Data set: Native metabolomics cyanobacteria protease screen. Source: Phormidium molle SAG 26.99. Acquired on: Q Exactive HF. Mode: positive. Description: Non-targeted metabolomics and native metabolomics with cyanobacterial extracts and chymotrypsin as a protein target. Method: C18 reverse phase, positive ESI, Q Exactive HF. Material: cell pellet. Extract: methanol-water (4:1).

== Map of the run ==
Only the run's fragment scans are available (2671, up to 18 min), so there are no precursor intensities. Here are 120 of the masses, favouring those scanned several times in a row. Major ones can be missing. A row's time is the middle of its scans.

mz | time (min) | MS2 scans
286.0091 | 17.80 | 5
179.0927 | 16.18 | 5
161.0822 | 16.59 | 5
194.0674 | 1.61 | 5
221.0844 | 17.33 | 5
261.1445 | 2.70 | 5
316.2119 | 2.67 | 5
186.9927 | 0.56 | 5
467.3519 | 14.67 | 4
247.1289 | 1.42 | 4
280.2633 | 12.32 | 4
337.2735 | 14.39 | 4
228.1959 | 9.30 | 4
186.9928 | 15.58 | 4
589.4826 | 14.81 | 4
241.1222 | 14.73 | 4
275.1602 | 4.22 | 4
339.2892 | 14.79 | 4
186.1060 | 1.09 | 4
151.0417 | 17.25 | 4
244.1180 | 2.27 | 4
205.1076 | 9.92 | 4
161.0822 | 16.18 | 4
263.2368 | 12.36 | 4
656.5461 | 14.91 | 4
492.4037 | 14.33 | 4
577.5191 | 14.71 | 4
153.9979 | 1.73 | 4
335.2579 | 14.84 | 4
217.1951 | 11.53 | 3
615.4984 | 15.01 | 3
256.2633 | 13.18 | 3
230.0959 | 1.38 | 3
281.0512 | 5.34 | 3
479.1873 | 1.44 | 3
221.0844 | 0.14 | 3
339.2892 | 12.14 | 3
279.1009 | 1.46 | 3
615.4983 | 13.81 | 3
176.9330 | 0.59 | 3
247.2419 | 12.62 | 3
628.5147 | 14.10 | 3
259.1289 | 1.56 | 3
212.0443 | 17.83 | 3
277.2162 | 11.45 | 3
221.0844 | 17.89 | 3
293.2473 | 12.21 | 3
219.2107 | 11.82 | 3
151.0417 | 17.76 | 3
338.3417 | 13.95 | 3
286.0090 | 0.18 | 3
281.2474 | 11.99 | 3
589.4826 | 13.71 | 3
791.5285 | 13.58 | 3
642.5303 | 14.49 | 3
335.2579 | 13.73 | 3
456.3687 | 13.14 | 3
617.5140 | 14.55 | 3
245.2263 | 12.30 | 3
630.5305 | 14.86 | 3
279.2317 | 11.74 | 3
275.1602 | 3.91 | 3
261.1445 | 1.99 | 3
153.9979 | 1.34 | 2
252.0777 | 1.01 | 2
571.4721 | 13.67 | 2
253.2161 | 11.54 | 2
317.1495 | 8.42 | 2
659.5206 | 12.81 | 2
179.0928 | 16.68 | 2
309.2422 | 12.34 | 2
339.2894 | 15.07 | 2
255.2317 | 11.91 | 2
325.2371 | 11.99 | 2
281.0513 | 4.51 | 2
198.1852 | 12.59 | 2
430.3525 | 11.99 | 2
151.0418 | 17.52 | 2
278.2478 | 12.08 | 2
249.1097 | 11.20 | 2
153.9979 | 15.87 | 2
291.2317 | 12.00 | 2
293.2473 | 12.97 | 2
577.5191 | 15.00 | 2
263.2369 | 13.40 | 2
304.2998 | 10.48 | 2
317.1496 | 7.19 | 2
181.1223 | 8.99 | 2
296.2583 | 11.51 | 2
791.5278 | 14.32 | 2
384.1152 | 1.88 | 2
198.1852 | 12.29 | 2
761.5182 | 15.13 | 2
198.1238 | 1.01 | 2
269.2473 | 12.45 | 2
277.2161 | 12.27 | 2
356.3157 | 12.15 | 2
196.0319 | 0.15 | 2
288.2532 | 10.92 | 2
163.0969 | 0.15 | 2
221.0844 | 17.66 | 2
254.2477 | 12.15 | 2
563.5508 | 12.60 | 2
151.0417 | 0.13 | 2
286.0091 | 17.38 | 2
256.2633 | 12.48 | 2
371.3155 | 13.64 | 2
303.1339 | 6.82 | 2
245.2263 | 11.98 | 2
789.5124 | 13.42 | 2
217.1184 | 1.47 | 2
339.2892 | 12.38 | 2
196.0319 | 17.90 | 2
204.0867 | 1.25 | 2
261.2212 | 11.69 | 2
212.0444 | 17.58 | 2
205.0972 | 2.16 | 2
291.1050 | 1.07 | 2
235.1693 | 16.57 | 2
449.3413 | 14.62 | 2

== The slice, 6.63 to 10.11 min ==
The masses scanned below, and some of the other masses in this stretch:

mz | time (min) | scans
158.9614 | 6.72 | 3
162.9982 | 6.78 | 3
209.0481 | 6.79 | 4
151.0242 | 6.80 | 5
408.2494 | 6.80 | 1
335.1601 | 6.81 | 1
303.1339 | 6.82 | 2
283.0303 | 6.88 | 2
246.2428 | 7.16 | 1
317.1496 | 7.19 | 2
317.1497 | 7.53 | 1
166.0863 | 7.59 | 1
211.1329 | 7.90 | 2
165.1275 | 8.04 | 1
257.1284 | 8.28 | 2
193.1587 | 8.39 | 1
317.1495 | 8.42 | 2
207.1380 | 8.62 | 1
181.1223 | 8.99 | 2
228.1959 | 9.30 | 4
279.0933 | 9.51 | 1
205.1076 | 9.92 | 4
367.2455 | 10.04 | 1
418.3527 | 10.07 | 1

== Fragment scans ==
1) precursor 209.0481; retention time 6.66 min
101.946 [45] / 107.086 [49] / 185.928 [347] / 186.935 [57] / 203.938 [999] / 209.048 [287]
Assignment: Likely inorganic or metal-containing ion. A better scan would help confirm this. Confidence 0.78.

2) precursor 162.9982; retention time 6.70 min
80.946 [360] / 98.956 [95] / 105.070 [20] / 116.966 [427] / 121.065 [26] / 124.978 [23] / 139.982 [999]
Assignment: Likely inorganic or metal-containing ion. Confidence 0.80.

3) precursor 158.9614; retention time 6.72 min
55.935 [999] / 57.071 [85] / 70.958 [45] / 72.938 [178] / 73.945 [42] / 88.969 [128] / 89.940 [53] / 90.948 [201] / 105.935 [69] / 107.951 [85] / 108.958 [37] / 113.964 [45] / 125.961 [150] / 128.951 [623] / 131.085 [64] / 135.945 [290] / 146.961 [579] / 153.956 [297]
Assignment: Likely salt cluster ion. Confidence 0.80.

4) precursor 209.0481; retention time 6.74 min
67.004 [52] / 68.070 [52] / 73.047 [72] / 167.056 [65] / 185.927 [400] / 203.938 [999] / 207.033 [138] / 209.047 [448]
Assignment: Likely inorganic or metal-containing ion. Confidence 0.80.

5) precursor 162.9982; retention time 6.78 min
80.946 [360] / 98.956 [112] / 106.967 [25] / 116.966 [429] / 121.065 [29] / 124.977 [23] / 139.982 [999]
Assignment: Likely inorganic or metal-containing ion. Confidence 0.80.

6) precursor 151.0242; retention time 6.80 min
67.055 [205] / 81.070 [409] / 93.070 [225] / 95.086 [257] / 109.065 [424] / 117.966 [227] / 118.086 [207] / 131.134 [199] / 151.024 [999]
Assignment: Best ion formula, uncertain: C4H7O6+. May be an in-source fragment. Much of the strong signal is not assigned to this ion.

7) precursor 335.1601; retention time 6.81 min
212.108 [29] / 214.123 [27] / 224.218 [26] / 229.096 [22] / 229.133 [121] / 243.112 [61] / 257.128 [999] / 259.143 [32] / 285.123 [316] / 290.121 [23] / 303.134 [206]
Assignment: Ion C17H23N2O5+, likely [M+H]+ of C17H22N2O5; structure open. Confidence 0.92.
Peak formulas, by exact mass: m/z 285.123 C16H17N2O3+; m/z 257.128 C15H17N2O2+ (C2H6O3 lost); m/z 243.112 C14H15N2O2+ (C3H8O3 lost); m/z 229.133 C14H17N2O+

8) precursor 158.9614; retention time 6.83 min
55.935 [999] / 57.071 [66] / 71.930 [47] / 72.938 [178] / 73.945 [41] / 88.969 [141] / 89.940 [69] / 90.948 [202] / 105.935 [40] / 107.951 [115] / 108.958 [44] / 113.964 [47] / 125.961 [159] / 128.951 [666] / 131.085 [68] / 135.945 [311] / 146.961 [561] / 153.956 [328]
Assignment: Likely salt cluster ion. Confidence 0.80.

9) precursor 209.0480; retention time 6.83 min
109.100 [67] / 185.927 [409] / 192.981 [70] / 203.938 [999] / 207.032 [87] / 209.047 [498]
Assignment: Likely inorganic or metal-containing ion. Confidence 0.80.

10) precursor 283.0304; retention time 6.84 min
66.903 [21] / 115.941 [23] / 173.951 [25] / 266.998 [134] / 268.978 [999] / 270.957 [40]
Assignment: Likely inorganic or metal-containing ion. Confidence 0.80.

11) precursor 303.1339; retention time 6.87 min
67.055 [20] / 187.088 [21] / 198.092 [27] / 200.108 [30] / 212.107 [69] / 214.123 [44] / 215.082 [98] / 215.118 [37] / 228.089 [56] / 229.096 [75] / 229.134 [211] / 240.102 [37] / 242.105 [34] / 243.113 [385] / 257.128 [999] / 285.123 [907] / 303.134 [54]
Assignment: Ion C16H19N2O4+, likely [M+H]+ of C16H18N2O4; structure open. Confidence 0.97.
Peak formulas, by exact mass: m/z 303.134 C16H19N2O4+ (precursor); m/z 285.123 C16H17N2O3+ (H2O lost); m/z 257.128 C15H17N2O2+ (CH2O2 lost); m/z 243.113 C14H15N2O2+ (C2H4O2 lost); m/z 229.134 C14H17N2O+ (C2H2O3 lost); m/z 215.082 C12H11N2O2+ (C4H8O2 lost); m/z 214.123 C14H16NO+ (C2H3NO3 lost); m/z 212.107 C14H14NO+ (C2H5NO3 lost)
Chance of each structure for C16H18N2O4 [M+H]+: C=CC1=C(C)C(=CC2=C(C)C(CCC(=O)O)C(=O)N2)NC1=O: 0.22; C=CC1=C(C)C(=O)NC1=CC1=C(C)C(CCC(=O)O)C(=O)N1: 0.22; something else: 0.56

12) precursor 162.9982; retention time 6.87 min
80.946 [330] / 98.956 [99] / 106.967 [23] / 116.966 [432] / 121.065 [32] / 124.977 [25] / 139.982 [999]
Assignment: Likely inorganic or metal-containing ion. Confidence 0.80.

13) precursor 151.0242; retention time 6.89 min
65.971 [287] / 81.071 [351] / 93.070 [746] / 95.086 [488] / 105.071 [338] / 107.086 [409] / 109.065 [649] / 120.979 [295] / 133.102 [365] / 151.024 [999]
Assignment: Best ion formula, uncertain: C4H7O6+. May be an in-source fragment. Much of the strong signal is not assigned to this ion.

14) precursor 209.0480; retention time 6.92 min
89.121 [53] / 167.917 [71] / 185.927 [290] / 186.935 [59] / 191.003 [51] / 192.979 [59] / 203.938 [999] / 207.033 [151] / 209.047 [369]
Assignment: Likely inorganic or metal-containing ion. Confidence 0.80.

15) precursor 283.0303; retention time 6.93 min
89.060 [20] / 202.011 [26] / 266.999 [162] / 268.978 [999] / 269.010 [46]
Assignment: Likely iron adduct ion: FeC8H19O5S+. Confidence 0.52.

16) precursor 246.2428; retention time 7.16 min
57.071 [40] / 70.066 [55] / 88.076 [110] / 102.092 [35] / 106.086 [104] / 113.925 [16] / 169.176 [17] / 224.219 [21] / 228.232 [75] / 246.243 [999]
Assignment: Ion formula C14H32NO2+; adduct and structure open. Confidence 1.00.
Peak formulas, by exact mass: m/z 246.243 C14H32NO2+ (precursor); m/z 228.232 C14H30NO+ (H2O lost); m/z 57.071 C4H9+

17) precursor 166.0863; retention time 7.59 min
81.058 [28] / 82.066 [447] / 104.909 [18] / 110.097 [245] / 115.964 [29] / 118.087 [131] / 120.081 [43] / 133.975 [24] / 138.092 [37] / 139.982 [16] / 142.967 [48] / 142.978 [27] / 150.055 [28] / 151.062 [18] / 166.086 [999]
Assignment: Ion formula C9H12NO2+; adduct and structure open. Confidence 1.00.
Peak formulas, by exact mass: m/z 166.086 C9H12NO2+ (precursor); m/z 150.055 C8H8NO2+ (CH4 lost); m/z 138.092 C8H12NO+ (CO lost); m/z 120.081 C8H10N+ (CH2O2 lost); m/z 110.097 C7H12N+ (C2O2 lost); m/z 82.066 C5H8N+ (C4H4O2 lost)

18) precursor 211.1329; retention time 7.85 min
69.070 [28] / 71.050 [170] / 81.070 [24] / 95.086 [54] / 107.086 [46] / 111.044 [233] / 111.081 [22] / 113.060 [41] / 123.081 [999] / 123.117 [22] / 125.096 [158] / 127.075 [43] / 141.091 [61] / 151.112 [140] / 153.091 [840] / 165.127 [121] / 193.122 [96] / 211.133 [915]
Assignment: Ion formula C12H19O3+; adduct and structure open. Confidence 1.00.
Peak formulas, by exact mass: m/z 211.133 C12H19O3+ (precursor); m/z 165.127 C11H17O+ (CH2O2 lost); m/z 153.091 C9H13O2+ (C3H6O lost); m/z 151.112 C10H15O+ (C2H4O2 lost); m/z 141.091 C8H13O2+ (C4H6O lost); m/z 127.075 C7H11O2+ (C5H8O lost); m/z 125.096 C8H13O+ (C4H6O2 lost); m/z 123.081 C8H11O+ (C4H8O2 lost); m/z 113.060 C6H9O2+ (C6H10O lost); m/z 111.044 C6H7O2+; m/z 107.086 C8H11+; m/z 95.086 C7H11+; m/z 71.050 C4H7O+

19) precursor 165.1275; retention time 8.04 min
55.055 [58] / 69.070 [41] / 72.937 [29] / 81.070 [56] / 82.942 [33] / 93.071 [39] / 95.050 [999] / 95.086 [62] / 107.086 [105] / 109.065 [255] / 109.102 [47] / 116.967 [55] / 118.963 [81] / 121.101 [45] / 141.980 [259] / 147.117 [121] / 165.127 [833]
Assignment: Ion formula C11H17O+; adduct and structure open. Confidence 1.00.
Peak formulas, by exact mass: m/z 165.127 C11H17O+ (precursor); m/z 147.117 C11H15+ (H2O lost); m/z 121.101 C9H13+ (C2H4O lost); m/z 109.102 C8H13+ (C3H4O lost); m/z 109.065 C7H9O+ (C4H8 lost); m/z 107.086 C8H11+ (C3H6O lost); m/z 95.086 C7H11+ (C4H6O lost); m/z 95.050 C6H7O+ (C5H10 lost); m/z 81.070 C6H9+ (C5H8O lost); m/z 69.070 C5H9+ (C6H8O lost); m/z 55.055 C4H7+

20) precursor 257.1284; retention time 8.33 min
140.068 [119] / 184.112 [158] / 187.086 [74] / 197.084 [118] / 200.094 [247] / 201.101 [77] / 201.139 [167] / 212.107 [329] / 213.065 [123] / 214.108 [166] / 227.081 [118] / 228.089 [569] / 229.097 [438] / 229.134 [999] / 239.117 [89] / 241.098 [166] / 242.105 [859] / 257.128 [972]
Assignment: Ion formula C15H17N2O2+; adduct and structure open. May be an in-source fragment. Confidence 1.00.
Peak formulas, by exact mass: m/z 257.128 C15H17N2O2+ (precursor); m/z 242.105 C14H14N2O2+•; m/z 241.098 C14H13N2O2+ (CH4 lost); m/z 229.134 C14H17N2O+ (CO lost); m/z 229.097 C13H13N2O2+ (C2H4 lost); m/z 212.107 C14H14NO+ (CH3NO lost); m/z 201.139 C13H17N2+ (C2O2 lost); m/z 197.084 C13H11NO+•; m/z 184.112 C13H14N+ (C2H3NO2 lost)

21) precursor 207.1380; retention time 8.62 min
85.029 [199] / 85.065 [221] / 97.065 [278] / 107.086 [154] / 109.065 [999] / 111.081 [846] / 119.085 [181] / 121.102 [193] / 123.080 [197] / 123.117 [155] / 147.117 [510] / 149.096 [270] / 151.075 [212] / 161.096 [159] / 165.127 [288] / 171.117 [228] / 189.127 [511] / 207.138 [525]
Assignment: Ion formula C13H19O2+; adduct and structure open. Confidence 1.00.
Peak formulas, by exact mass: m/z 207.138 C13H19O2+ (precursor); m/z 189.127 C13H17O+ (H2O lost); m/z 171.117 C13H15+ (2 H2O lost); m/z 165.127 C11H17O+ (C2H2O lost); m/z 161.096 C11H13O+ (C2H6O lost); m/z 151.075 C9H11O2+ (C4H8 lost); m/z 149.096 C10H13O+ (C3H6O lost); m/z 147.117 C11H15+ (C2H4O2 lost); m/z 123.117 C9H15+ (C4H4O2 lost); m/z 123.080 C8H11O+ (C5H8O lost); m/z 121.102 C9H13+ (C4H6O2 lost); m/z 119.085 C9H11+ (C4H8O2 lost); m/z 111.081 C7H11O+ (C6H8O lost); m/z 109.065 C7H9O+ (C6H10O lost); m/z 107.086 C8H11+; m/z 97.065 C6H9O+; m/z 85.065 C5H9O+; m/z 85.029 C4H5O2+
Chance of each structure for C13H18O2 [M+H]+: 4-Oxo-b-ionone, CC(=O)C=CC1=C(C)C(=O)CCC1(C)C: 0.06; CC1=CCC2(O1)C(C)=CC(=O)CC2(C)C: 0.04; 3,5,5-trimethyl-4-[(E)-3-oxobut-1-enyl]cyclohex-3-en-1-one, CC(=O)C=CC1=C(C)CC(=O)CC1(C)C: 0.04; something else: 0.86

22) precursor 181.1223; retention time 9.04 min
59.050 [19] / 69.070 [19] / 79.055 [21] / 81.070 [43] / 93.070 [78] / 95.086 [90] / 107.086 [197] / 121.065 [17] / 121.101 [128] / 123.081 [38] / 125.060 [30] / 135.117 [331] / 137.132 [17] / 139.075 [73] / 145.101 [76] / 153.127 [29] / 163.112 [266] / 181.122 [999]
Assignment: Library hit: Dihydroactinidiolide; C11H16O2; [M+H]+; C12(C)CCCC(C)(C)C1=CC(=O)O2.
Peak formulas, by exact mass: m/z 181.122 C11H17O2+ (precursor); m/z 163.112 C11H15O+ (H2O lost); m/z 153.127 C10H17O+ (CO lost); m/z 145.101 C11H13+ (2 H2O lost); m/z 139.075 C8H11O2+ (C3H6 lost); m/z 137.132 C10H17+ (CO2 lost); m/z 135.117 C10H15+ (CH2O2 lost); m/z 125.060 C7H9O2+ (C4H8 lost); m/z 123.081 C8H11O+ (C3H6O lost); m/z 121.101 C9H13+ (C2H4O2 lost); m/z 121.065 C8H9O+ (C3H8O lost); m/z 107.086 C8H11+ (C3H6O2 lost); m/z 95.086 C7H11+ (C4H6O2 lost); m/z 93.070 C7H9+ (C4H8O2 lost); m/z 81.070 C6H9+; m/z 79.055 C6H7+; m/z 69.070 C5H9+; m/z 59.050 C3H7O+

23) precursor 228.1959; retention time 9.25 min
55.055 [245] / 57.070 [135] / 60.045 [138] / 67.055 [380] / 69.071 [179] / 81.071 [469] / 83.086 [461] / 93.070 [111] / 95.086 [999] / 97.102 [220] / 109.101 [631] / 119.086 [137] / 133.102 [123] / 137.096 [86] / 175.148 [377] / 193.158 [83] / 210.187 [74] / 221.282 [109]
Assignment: Ion formula C13H26NO2+; adduct and structure open. Confidence 1.00.
Peak formulas, by exact mass: m/z 210.187 C13H24NO+ (H2O lost); m/z 193.158 C13H21O+ (H2O + NH3 lost); m/z 175.148 C13H19+ (2 H2O + NH3 lost); m/z 133.102 C10H13+; m/z 119.086 C9H11+; m/z 109.101 C8H13+; m/z 97.102 C7H13+; m/z 95.086 C7H11+; m/z 93.070 C7H9+; m/z 83.086 C6H11+; m/z 81.071 C6H9+; m/z 69.071 C5H9+; m/z 67.055 C5H7+; m/z 60.045 C2H6NO+; m/z 57.070 C4H9+; m/z 55.055 C4H7+

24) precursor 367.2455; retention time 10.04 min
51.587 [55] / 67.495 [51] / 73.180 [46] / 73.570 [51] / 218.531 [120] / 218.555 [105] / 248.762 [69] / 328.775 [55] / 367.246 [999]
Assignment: Best ion formula, uncertain: C19H36NaO5+. Another ion of the same compound would help confirm this.

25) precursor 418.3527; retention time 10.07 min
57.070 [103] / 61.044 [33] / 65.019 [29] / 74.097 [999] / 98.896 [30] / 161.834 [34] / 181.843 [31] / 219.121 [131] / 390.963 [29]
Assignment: Best ion formula, uncertain: C23H48NO5+. Confidence 0.84.
Peak formulas, by exact mass: m/z 74.097 C4H12N+; m/z 57.070 C4H9+
Chance of each structure: hexyl 2-(2-oxo-2-tridecoxyethoxy)acetate, CCCCCCCCCCCCCOC(=O)COCC(=O)OCCCCCC as [M+NH4]+: 0.09; tridecyl 2-[2-(4-methylpentoxy)-2-oxoethoxy]acetate, CCCCCCCCCCCCCOC(=O)COCC(=O)OCCCC(C)C as [M+NH4]+: 0.06; tridecyl 2-[2-(2-methylpentoxy)-2-oxoethoxy]acetate, CCCCCCCCCCCCCOC(=O)COCC(=O)OCC(C)CCC as [M+NH4]+: 0.05; 2,2,3-triethoxy-3-[methyl(propyl)amino]tridecanoic acid, CCCCCCCCCCC(OCC)(N(C)CCC)C(OCC)(OCC)C(=O)O as [M+H]+: 0.04; propyl 2-(2-hexadecoxy-2-oxoethoxy)acetate, CCCCCCCCCCCCCCCCOC(=O)COCC(=O)OCCC as [M+NH4]+: 0.03; something else: 0.73

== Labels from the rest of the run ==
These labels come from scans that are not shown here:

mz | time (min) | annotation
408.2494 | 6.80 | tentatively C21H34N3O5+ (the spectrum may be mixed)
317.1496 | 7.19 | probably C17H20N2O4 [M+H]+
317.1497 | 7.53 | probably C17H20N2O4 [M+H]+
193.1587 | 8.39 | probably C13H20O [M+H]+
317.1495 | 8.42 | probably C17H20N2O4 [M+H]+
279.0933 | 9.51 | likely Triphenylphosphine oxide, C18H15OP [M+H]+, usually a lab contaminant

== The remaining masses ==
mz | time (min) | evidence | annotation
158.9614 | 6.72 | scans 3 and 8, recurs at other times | probably a salt cluster ion (perhaps background, or a peak's tail)
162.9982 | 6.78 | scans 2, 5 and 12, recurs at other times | probably an inorganic or metal-containing ion (perhaps background, or a peak's tail)
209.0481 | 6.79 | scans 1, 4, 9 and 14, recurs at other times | probably an inorganic or metal-containing ion (perhaps background, or a peak's tail)
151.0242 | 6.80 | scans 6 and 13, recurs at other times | tentatively C4H7O6+ (the spectrum may be mixed) (perhaps background, or a peak's tail)
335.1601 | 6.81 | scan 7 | probably C17H22N2O5 [M+H]+
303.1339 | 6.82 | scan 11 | probably C16H18N2O4 [M+H]+
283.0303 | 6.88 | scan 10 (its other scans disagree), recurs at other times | probably an inorganic or metal-containing ion (perhaps background, or a peak's tail)
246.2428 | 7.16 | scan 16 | C14H32NO2+
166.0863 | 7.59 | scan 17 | C9H12NO2+
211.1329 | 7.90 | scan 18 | C12H19O3+
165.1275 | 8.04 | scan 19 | C11H17O+
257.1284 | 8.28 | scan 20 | C15H17N2O2+
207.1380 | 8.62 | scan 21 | C13H19O2+
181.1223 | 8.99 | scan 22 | putatively Dihydroactinidiolide, C11H16O2 [M+H]+
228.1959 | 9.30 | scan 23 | C13H26NO2+
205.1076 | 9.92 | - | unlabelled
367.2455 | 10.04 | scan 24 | tentatively C19H36NaO5+
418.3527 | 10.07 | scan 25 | tentatively C23H48NO5+